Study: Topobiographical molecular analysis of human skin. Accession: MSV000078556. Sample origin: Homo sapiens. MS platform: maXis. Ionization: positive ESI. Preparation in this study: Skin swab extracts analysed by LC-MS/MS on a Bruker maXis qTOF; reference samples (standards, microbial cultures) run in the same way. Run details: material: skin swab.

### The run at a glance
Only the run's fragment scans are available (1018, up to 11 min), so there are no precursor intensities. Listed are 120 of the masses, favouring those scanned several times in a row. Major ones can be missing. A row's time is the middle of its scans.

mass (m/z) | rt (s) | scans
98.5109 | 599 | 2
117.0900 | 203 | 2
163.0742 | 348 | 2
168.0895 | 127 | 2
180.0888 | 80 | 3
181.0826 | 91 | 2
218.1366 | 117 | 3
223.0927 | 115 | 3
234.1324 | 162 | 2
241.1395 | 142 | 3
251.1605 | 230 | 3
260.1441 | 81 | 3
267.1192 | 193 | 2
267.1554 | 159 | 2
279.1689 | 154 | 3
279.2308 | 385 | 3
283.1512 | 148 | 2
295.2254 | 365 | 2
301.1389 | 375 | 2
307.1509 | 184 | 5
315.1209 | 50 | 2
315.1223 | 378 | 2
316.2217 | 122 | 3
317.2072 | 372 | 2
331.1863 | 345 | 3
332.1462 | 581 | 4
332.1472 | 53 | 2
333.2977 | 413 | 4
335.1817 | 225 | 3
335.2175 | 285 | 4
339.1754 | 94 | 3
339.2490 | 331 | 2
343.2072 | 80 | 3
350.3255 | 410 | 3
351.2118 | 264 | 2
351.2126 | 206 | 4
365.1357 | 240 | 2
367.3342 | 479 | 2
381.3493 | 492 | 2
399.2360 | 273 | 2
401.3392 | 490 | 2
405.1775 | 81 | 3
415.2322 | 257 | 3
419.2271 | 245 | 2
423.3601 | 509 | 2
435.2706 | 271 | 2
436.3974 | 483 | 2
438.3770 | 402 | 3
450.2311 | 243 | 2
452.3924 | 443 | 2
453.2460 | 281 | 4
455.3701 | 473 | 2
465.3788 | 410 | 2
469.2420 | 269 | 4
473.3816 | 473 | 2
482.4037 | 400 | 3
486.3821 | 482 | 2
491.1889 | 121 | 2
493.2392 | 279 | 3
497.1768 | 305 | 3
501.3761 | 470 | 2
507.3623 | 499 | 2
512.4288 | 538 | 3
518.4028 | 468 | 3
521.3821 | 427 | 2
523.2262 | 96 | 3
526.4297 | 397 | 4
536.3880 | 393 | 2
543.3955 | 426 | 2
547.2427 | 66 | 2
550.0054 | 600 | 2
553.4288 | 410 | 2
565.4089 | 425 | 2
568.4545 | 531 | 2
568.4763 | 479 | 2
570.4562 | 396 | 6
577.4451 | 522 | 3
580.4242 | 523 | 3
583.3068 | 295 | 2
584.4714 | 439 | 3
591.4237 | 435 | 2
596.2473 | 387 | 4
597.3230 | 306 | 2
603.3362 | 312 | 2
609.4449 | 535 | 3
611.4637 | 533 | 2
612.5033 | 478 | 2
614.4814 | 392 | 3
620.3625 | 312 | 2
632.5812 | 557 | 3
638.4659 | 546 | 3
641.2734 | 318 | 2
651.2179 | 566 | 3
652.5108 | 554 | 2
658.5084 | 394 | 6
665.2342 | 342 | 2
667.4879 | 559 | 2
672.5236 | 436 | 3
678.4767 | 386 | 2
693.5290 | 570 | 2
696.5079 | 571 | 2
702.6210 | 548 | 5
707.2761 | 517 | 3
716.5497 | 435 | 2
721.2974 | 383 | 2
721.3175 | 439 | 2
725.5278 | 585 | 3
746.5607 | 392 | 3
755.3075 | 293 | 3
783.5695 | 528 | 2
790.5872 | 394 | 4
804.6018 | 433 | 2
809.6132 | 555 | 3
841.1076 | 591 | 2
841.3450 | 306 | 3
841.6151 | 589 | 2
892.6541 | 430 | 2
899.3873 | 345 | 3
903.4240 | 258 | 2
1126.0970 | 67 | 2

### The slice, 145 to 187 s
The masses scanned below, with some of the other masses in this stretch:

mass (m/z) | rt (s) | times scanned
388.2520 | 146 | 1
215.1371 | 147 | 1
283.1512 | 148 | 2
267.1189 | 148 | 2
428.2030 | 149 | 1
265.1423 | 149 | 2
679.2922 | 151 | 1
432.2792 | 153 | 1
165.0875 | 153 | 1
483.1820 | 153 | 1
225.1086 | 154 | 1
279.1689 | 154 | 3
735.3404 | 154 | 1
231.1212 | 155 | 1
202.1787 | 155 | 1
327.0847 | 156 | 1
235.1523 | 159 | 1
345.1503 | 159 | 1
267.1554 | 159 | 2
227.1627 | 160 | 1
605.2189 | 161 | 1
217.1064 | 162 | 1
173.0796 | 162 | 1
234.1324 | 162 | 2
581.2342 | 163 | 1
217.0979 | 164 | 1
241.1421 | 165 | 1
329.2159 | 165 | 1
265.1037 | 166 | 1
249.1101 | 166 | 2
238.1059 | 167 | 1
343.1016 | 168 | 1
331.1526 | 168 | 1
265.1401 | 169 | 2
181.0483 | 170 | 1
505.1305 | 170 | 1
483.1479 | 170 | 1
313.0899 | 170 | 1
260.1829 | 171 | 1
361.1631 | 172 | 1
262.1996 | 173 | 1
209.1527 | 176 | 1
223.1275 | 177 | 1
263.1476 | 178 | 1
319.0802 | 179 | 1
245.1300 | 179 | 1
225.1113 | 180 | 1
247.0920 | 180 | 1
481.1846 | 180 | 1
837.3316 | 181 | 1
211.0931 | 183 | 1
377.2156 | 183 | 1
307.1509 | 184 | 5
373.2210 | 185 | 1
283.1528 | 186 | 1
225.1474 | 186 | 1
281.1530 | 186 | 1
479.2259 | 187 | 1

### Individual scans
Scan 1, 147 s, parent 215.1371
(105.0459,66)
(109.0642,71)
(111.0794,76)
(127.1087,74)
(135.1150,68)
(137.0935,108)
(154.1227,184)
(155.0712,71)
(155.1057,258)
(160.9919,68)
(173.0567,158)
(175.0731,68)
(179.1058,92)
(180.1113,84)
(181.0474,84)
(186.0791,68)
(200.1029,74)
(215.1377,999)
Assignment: Best ion formula, uncertain: C10H19N2O3+. This scan alone may not settle the call.

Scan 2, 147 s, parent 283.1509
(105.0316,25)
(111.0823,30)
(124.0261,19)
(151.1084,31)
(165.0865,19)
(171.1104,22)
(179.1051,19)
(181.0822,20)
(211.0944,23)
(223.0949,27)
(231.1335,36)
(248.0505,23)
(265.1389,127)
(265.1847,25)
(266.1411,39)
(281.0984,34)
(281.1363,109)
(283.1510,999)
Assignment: Best ion formula, uncertain: C15H23O5+. This scan alone may not settle the call.

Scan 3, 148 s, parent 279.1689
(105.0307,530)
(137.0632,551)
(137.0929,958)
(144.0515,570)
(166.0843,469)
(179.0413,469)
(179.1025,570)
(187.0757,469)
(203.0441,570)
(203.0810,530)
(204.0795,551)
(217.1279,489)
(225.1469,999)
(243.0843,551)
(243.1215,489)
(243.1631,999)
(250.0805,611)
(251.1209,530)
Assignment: Composition C15H23N2O3+; not identified further. This scan alone may not settle the call. Some main peaks are unassigned, so the spectrum may be mixed.

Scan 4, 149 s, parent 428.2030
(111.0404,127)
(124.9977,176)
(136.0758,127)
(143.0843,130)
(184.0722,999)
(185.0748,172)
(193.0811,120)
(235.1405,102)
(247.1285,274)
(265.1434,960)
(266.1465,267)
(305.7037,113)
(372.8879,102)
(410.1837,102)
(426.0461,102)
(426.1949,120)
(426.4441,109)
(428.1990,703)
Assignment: Tentatively the lipid LPC 9:1;O2 (C17H34NO9P, [M+H]+). This scan alone may not settle the call.
Annotated peaks:
124.9977 C2H6O4P+
136.0758 C8H10NO+
143.0843 C11H11+
184.0722 C5H15NO4P+
247.1285 C15H19O3+
265.1434 C15H21O4+
428.1990 precursor

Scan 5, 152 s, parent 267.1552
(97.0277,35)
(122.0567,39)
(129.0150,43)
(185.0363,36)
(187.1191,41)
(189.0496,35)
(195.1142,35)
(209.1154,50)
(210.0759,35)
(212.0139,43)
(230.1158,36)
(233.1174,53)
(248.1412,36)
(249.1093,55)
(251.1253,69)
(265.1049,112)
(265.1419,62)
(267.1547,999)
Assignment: Best ion formula, uncertain: C13H24NaO4+. This scan alone may not settle the call.

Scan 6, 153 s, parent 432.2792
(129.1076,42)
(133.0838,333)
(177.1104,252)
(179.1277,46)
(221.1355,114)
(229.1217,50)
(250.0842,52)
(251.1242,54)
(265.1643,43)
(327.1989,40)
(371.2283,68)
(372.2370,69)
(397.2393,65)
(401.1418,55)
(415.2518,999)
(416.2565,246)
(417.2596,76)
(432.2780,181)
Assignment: [M+NH4]+ of C18H38O10, probably Nonaethylene glycol, OCCOCCOCCOCCOCCOCCOCCOCCOCCO. Likely class: Organooxygen compounds.
Annotated peaks:
133.0838 C6H13O3+ (*CCOCCOCCO)
177.1104 C8H17O4+ (*CCOCCOCCOCCO)
179.1277 C8H19O4+ (*CCOCCOCCOCCO)
221.1355 C10H21O5+ (*CCOCCOCCOCCOCCO)
229.1217 C15H17O2+
327.1989 C14H31O8+ (*OCCOCCOCCOCCOCCOCCOCCO)
371.2283 C16H35O9+ (*OCCOCCOCCOCCOCCOCCOCCOCCO)
397.2393 C18H37O9+ (H2O + NH3 lost)
415.2518 C18H39O10+ (NH3 lost)
432.2780 precursor
Chance of each structure for C18H38O10 [M+NH4]+:
Nonaethylene glycol, OCCOCCOCCOCCOCCOCCOCCOCCOCCO, p=80%
something else, p=20%

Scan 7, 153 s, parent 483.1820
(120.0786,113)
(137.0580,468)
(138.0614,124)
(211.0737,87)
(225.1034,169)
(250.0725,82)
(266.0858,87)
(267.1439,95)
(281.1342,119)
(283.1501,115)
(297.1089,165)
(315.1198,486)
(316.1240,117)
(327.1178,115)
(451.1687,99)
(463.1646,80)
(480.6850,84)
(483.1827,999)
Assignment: [M+Na]+ of C21H32O11; probably CC(CCc1ccc(O)cc1)OC1OC(COC2OCC(O)(CO)C2O)C(O)C(O)C1O or a near isomer. This ion alone may not settle the call.
Annotated peaks:
267.1439 C11H23O7+
297.1089 C18H17O4+
327.1178 C19H19O5+
483.1827 precursor

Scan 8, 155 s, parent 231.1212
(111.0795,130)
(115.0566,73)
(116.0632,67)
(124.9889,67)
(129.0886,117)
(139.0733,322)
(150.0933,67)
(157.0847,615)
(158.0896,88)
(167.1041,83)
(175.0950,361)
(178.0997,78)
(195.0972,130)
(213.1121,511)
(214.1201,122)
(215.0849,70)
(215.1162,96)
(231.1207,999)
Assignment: Best ion formula, uncertain: C11H19O5+. This scan alone may not settle the call.
Annotated peaks:
111.0795 C7H11O+
129.0886 C7H13O2+
139.0733 C8H11O2+ (C3H8O3 lost)
157.0847 C8H13O3+ (C3H6O2 lost)
167.1041 C10H15O2+ (CH2O2 + H2O lost)
175.0950 C8H15O4+ (C3H4O lost)
213.1121 C11H17O4+ (H2O lost)
231.1207 precursor

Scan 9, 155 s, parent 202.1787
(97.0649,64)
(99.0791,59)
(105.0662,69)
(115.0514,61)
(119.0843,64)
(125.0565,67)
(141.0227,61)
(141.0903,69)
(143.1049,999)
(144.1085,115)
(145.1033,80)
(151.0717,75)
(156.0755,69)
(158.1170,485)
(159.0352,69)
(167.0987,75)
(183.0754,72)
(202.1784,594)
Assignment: Best ion formula, uncertain: C11H24NO2+. This scan alone may not settle the call.
Annotated peaks:
97.0649 C6H9O+
99.0791 C6H11O+
143.1049 C8H15O2+ (C3H9N lost)
158.1170 C8H16NO2+ (C3H8 lost)
202.1784 precursor

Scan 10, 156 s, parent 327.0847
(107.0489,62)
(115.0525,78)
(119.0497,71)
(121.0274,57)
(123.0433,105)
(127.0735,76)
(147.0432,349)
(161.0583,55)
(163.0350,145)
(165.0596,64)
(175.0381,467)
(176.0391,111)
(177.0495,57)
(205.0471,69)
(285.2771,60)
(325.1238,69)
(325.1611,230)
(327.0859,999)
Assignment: Best ion formula, uncertain: C18H15O6+. This scan alone may not settle the call.
Annotated peaks:
107.0489 C7H7O+
115.0525 C9H7+
119.0497 C8H7O+
121.0274 C7H5O2+
123.0433 C7H7O2+
147.0432 C9H7O2+
161.0583 C10H9O2+
175.0381 C10H7O3+
205.0471 C11H9O4+
327.0859 precursor

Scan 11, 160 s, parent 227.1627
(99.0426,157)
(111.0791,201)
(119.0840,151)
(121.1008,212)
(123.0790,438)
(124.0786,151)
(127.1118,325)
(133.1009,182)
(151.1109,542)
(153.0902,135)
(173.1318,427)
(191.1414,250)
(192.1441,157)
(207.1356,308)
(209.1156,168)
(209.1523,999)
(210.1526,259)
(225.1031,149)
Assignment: Best ion formula, uncertain: C13H23O3+.
Annotated peaks:
99.0426 C5H7O2+
111.0791 C7H11O+
119.0840 C9H11+
121.1008 C9H13+
123.0790 C8H11O+
127.1118 C8H15O+
133.1009 C10H13+
151.1109 C10H15O+ (C3H8O2 lost)
153.0902 C9H13O2+ (C4H10O lost)
173.1318 C13H17+ (3 H2O lost)
191.1414 C13H19O+ (2 H2O lost)
209.1523 C13H21O2+ (H2O lost)

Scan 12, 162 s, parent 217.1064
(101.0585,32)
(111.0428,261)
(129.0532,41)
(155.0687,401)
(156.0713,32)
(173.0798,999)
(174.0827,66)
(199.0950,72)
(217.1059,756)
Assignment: Tentatively Lactone G (AA-DEG), O=C1CCCCC(=O)OCCOCCO1 (C10H16O5, [M+H]+). This scan alone may not settle the call.
Annotated peaks:
111.0428 C6H7O2+
129.0532 C6H9O3+ (C4H8O2 lost)
155.0687 C8H11O3+ (C2H6O2 lost)
173.0798 C8H13O4+ (C2H4O lost)
199.0950 C10H15O4+ (H2O lost)
217.1059 precursor
Chance of each structure for C10H16O5 [M+H]+:
Lactone G (AA-DEG), O=C1CCCCC(=O)OCCOCCO1, p=51%
something else, p=49%

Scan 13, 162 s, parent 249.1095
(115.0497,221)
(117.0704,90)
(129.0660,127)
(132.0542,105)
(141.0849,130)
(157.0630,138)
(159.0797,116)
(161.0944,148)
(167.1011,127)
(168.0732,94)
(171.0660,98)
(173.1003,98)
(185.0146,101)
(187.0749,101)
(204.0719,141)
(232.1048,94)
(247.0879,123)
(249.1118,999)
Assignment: Best ion formula, uncertain: C14H17O4+. This scan alone may not settle the call.

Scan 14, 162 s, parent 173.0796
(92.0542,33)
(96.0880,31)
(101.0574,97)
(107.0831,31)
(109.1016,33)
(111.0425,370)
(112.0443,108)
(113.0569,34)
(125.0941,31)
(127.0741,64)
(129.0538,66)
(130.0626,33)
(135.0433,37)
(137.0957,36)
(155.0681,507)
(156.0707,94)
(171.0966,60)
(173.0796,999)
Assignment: C8H13O4+; most likely C8H12O4 as [M+H]+. No structure assigned.
Annotated peaks:
101.0574 C5H9O2+ (C3H4O2 lost)
111.0425 C6H7O2+ (C2H6O2 lost)
127.0741 C7H11O2+ (CH2O2 lost)
129.0538 C6H9O3+ (C2H4O lost)
155.0681 C8H11O3+ (H2O lost)
173.0796 precursor
Chance of each structure:
6-(2-hydroxyethoxy)-6-oxohexanoic acid, O=C(O)CCCCC(=O)OCCO as [M+H-H2O]+, p=10%
1,4-dioxecane-5,10-dione, O=C1CCCCC(=O)OCCO1 as [M+H]+, p=9%
something else, p=81%

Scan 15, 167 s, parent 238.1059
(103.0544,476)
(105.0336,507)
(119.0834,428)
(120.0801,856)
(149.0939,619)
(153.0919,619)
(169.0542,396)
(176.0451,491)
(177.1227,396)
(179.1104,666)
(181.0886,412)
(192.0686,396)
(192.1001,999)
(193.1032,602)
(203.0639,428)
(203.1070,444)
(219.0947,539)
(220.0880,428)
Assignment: Composition C12H16NO4+; not identified further. This scan alone may not settle the call. Some main peaks are unassigned, so the spectrum may be mixed.

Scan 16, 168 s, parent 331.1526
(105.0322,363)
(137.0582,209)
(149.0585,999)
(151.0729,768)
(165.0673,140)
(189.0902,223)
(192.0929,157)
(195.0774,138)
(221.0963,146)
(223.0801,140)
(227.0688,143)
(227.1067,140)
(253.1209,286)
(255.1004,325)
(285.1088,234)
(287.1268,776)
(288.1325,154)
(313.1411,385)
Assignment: C19H23O5+; most likely C19H22O5 as [M+H]+. No structure assigned.
Annotated peaks:
105.0322 C7H5O+
137.0582 C8H9O2+
149.0585 C9H9O2+
151.0729 C9H11O2+
165.0673 C13H9+
189.0902 C12H13O2+
195.0774 C14H11O+
221.0963 C16H13O+
227.0688 C14H11O3+
227.1067 C15H15O2+
253.1209 C17H17O2+ (C2H6O3 lost)
255.1004 C16H15O3+ (C3H8O2 lost)
285.1088 C17H17O4+ (C2H6O lost)
287.1268 C17H19O4+ (C2H4O lost)
313.1411 C19H21O4+ (H2O lost)

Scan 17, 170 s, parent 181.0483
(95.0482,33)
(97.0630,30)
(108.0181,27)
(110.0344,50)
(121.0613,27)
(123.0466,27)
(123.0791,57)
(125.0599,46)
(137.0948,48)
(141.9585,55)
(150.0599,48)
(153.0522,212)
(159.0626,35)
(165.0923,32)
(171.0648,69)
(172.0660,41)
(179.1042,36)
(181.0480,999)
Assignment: Best ion formula, uncertain: C9H9O4+. This scan alone may not settle the call.

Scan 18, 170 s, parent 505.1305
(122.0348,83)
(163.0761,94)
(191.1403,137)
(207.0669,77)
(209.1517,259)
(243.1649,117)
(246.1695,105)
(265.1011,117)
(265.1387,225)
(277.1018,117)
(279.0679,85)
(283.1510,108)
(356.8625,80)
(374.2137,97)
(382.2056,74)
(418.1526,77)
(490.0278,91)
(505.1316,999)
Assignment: Best ion formula, uncertain: C22H26NaO12+. This ion alone may not settle the call.

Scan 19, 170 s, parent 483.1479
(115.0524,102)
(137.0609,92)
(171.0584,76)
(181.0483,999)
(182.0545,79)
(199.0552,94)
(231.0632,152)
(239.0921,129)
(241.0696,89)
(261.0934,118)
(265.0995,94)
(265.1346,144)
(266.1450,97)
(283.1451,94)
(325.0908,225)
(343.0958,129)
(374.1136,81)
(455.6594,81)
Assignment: Best ion formula, uncertain: C22H27O12+. This ion alone may not settle the call.
Annotated peaks:
115.0524 C9H7+
181.0483 C9H9O4+
231.0632 C13H11O4+
239.0921 C12H15O5+
241.0696 C11H13O6+
261.0934 C11H17O7+
265.0995 C21H13+
325.0908 C15H17O8+

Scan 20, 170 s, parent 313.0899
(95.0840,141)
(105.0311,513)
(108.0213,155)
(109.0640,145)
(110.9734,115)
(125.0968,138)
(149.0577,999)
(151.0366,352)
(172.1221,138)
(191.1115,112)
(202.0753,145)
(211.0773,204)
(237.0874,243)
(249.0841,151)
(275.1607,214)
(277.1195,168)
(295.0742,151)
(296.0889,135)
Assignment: Best ion formula, uncertain: C14H17O8+. This scan alone may not settle the call.
Annotated peaks:
95.0840 C7H11+
105.0311 C7H5O+
109.0640 C7H9O+
125.0968 C8H13O+
149.0577 C9H9O2+
151.0366 C8H7O3+

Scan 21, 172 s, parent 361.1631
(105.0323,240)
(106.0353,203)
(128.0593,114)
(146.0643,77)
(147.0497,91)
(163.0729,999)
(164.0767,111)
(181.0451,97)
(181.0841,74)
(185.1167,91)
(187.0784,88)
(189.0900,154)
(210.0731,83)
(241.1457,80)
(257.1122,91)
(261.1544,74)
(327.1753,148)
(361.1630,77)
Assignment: Best ion formula, uncertain: C20H25O6+.
Annotated peaks:
105.0323 C7H5O+
163.0729 C10H11O2+
181.0841 C10H13O3+
185.1167 C10H17O3+
189.0900 C12H13O2+
361.1630 precursor

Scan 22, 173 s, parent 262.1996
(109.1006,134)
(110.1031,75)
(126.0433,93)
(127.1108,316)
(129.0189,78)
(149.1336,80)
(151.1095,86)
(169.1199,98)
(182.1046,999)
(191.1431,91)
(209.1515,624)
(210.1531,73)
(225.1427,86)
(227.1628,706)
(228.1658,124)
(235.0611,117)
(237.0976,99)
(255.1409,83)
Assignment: C13H28NO4+; most likely C13H24O4 as [M+NH4]+. No structure assigned. This scan alone may not settle the call.
Annotated peaks:
109.1006 C8H13+
127.1108 C8H15O+
151.1095 C10H15O+
169.1199 C10H17O2+
191.1431 C13H19O+
209.1515 C13H21O2+ (2 H2O + NH3 lost)
227.1628 C13H23O3+ (H2O + NH3 lost)

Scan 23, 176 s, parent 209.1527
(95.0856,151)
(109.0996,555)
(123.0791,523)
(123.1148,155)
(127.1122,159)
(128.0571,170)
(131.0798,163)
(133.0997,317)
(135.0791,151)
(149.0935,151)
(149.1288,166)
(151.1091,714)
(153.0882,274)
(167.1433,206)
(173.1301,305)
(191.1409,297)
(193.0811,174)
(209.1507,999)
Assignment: Best ion formula, uncertain: C13H21O2+.
Annotated peaks:
95.0856 C7H11+
109.0996 C8H13+
123.0791 C8H11O+ (C5H10O lost)
123.1148 C9H15+ (C4H6O2 lost)
127.1122 C8H15O+ (C5H6O lost)
133.0997 C10H13+ (C3H8O2 lost)
135.0791 C9H11O+ (C4H10O lost)
149.0935 C10H13O+ (C3H8O lost)
151.1091 C10H15O+ (C3H6O lost)
153.0882 C9H13O2+ (C4H8 lost)
167.1433 C11H19O+ (C2H2O lost)
173.1301 C13H17+ (2 H2O lost)
191.1409 C13H19O+ (H2O lost)
209.1507 precursor
Chance of each structure for C13H20O2 [M+H]+:
CC(=O)C=CC12OC1(C)CCCC2(C)C, p=37%
2,4,4-Trimethyl-3-(3-oxobutyl)cyclohex-2-enone, CC(=O)CCC1=C(C)C(=O)CCC1(C)C, p=3%
something else, p=60%

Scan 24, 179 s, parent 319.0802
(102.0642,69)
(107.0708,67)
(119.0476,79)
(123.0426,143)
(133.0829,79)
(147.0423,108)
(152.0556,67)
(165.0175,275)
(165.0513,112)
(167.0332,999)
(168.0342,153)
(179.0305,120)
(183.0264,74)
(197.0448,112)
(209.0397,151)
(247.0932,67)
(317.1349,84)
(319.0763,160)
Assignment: Best ion formula, uncertain: C16H15O7+.
Annotated peaks:
119.0476 C8H7O+
123.0426 C7H7O2+
147.0423 C9H7O2+
165.0175 C8H5O4+
167.0332 C8H7O4+
183.0264 C8H7O5+
197.0448 C9H9O5+
247.0932 C14H15O4+ (C2O3 lost)
319.0763 precursor

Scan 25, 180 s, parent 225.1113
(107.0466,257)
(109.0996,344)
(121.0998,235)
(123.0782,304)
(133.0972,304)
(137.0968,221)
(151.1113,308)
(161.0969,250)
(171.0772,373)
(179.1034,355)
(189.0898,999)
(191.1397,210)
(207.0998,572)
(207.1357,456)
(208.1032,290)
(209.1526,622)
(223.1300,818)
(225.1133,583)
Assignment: Best ion formula, uncertain: C12H17O4+.

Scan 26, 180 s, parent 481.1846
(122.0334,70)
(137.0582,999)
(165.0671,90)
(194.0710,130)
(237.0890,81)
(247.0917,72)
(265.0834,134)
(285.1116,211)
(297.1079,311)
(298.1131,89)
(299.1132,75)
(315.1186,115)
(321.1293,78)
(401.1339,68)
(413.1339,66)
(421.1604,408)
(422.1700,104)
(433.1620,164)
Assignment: Best ion formula, uncertain: C27H29O8+. This scan alone may not settle the call.
Annotated peaks:
137.0582 C8H9O2+
165.0671 C13H9+
237.0890 C16H13O2+
265.0834 C17H13O3+
285.1116 C17H17O4+
297.1079 C18H17O4+
401.1339 C25H21O5+
413.1339 C26H21O5+
421.1604 C25H25O6+ (C2H4O2 lost)
433.1620 C26H25O6+ (CH4O2 lost)

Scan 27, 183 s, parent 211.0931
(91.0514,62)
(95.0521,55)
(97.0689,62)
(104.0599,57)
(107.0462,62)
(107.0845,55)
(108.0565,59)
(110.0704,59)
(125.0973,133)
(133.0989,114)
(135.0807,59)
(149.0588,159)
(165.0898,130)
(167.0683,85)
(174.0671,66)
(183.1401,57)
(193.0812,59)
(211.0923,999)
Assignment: Composition C9H16NaO4+; not identified further. This ion alone may not settle the call.

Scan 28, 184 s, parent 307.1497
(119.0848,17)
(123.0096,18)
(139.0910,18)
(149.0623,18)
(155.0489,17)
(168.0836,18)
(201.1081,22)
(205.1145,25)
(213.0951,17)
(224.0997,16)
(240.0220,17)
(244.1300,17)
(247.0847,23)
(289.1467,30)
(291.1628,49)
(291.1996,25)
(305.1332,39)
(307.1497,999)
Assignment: Best ion formula, uncertain: C15H24NaO5+. This ion alone may not settle the call.

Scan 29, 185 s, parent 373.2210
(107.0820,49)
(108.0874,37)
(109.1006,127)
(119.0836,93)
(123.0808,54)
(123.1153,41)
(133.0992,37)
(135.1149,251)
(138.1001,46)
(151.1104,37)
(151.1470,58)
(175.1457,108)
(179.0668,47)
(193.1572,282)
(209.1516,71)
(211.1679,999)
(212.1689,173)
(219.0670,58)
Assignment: Tentatively CC1=C(CCC(C)OC2OC(CO)C(O)C(O)C2O)C(C)(C)CC(=O)C1 or a related isomer (C19H32O7, [M+H]+).
Annotated peaks:
109.1006 C8H13+
119.0836 C9H11+
123.0808 C8H11O+
123.1153 C9H15+
135.1149 C10H15+
151.1470 C11H19+
175.1457 C13H19+
193.1572 C13H21O+
209.1516 C13H21O2+
211.1679 C13H23O2+

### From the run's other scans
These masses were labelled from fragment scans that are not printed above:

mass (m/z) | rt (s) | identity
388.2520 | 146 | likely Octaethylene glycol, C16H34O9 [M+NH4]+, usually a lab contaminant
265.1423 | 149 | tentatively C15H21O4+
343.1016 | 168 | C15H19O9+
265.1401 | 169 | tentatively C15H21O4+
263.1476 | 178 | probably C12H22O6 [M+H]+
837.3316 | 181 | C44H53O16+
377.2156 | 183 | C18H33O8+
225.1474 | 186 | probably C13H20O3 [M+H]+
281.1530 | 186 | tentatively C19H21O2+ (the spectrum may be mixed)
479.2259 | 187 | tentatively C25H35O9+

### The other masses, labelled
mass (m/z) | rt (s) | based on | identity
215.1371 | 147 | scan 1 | tentatively C10H19N2O3+
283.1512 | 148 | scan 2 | tentatively C15H23O5+
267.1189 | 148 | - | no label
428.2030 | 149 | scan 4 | tentatively LPC 9:1;O2, C17H34NO9P [M+H]+
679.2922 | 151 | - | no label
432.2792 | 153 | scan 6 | likely Nonaethylene glycol, C18H38O10 [M+NH4]+, usually a lab contaminant
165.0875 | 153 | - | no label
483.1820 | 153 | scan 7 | likely CC(CCc1ccc(O)cc1)OC1OC(COC2OCC(O)(CO)C2O)C(O)C(O)C1O or an isomer, C21H32O11 [M+Na]+
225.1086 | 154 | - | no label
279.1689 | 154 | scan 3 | probably C15H23N2O3+ (the spectrum may be mixed)
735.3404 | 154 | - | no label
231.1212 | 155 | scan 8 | tentatively C11H19O5+
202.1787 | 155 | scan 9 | tentatively C11H24NO2+
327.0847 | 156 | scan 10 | tentatively C18H15O6+
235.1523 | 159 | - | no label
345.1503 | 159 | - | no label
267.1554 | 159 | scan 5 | tentatively C13H24NaO4+
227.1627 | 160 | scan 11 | tentatively C13H23O3+
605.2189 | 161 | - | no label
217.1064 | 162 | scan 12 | tentatively Lactone G (AA-DEG), C10H16O5 [M+H]+, usually a lab contaminant
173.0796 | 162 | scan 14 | probably C8H12O4 [M+H]+
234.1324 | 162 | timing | probably [M+NH4]+ of the molecule that gives 217.1064 (tentatively Lactone G (AA-DEG)), usually a lab contaminant
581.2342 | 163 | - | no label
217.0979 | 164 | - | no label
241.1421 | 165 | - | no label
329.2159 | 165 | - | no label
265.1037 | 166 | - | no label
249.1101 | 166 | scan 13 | tentatively C14H17O4+
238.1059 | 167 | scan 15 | probably C12H16NO4+ (the spectrum may be mixed)
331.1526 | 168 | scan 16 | probably C19H22O5 [M+H]+
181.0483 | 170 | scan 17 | tentatively C9H9O4+
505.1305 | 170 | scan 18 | tentatively C22H26NaO12+
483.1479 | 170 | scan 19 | tentatively C22H27O12+
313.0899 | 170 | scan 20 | tentatively C14H17O8+
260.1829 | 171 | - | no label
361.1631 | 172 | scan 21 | tentatively C20H25O6+
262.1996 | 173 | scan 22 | probably C13H24O4 [M+NH4]+
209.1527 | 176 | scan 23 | tentatively C13H21O2+
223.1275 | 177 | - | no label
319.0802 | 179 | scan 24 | tentatively C16H15O7+
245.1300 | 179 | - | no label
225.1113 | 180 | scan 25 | tentatively C12H17O4+
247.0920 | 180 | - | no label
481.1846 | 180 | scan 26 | tentatively C27H29O8+
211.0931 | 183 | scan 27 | probably C9H16NaO4+
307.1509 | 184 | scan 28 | tentatively C15H24NaO5+
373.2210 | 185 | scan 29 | tentatively CC1=C(CCC(C)OC2OC(CO)C(O)C(O)C2O)C(C)(C)CC(=O)C1 or an isomer, C19H32O7 [M+H]+
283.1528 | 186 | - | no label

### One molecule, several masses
- At 162 s, 2 masses probably come from one molecule, tentatively Lactone G (AA-DEG) (C10H16O5), usually a lab contaminant: 217.1064 [M+H]+ and 234.1324 [M+NH4]+.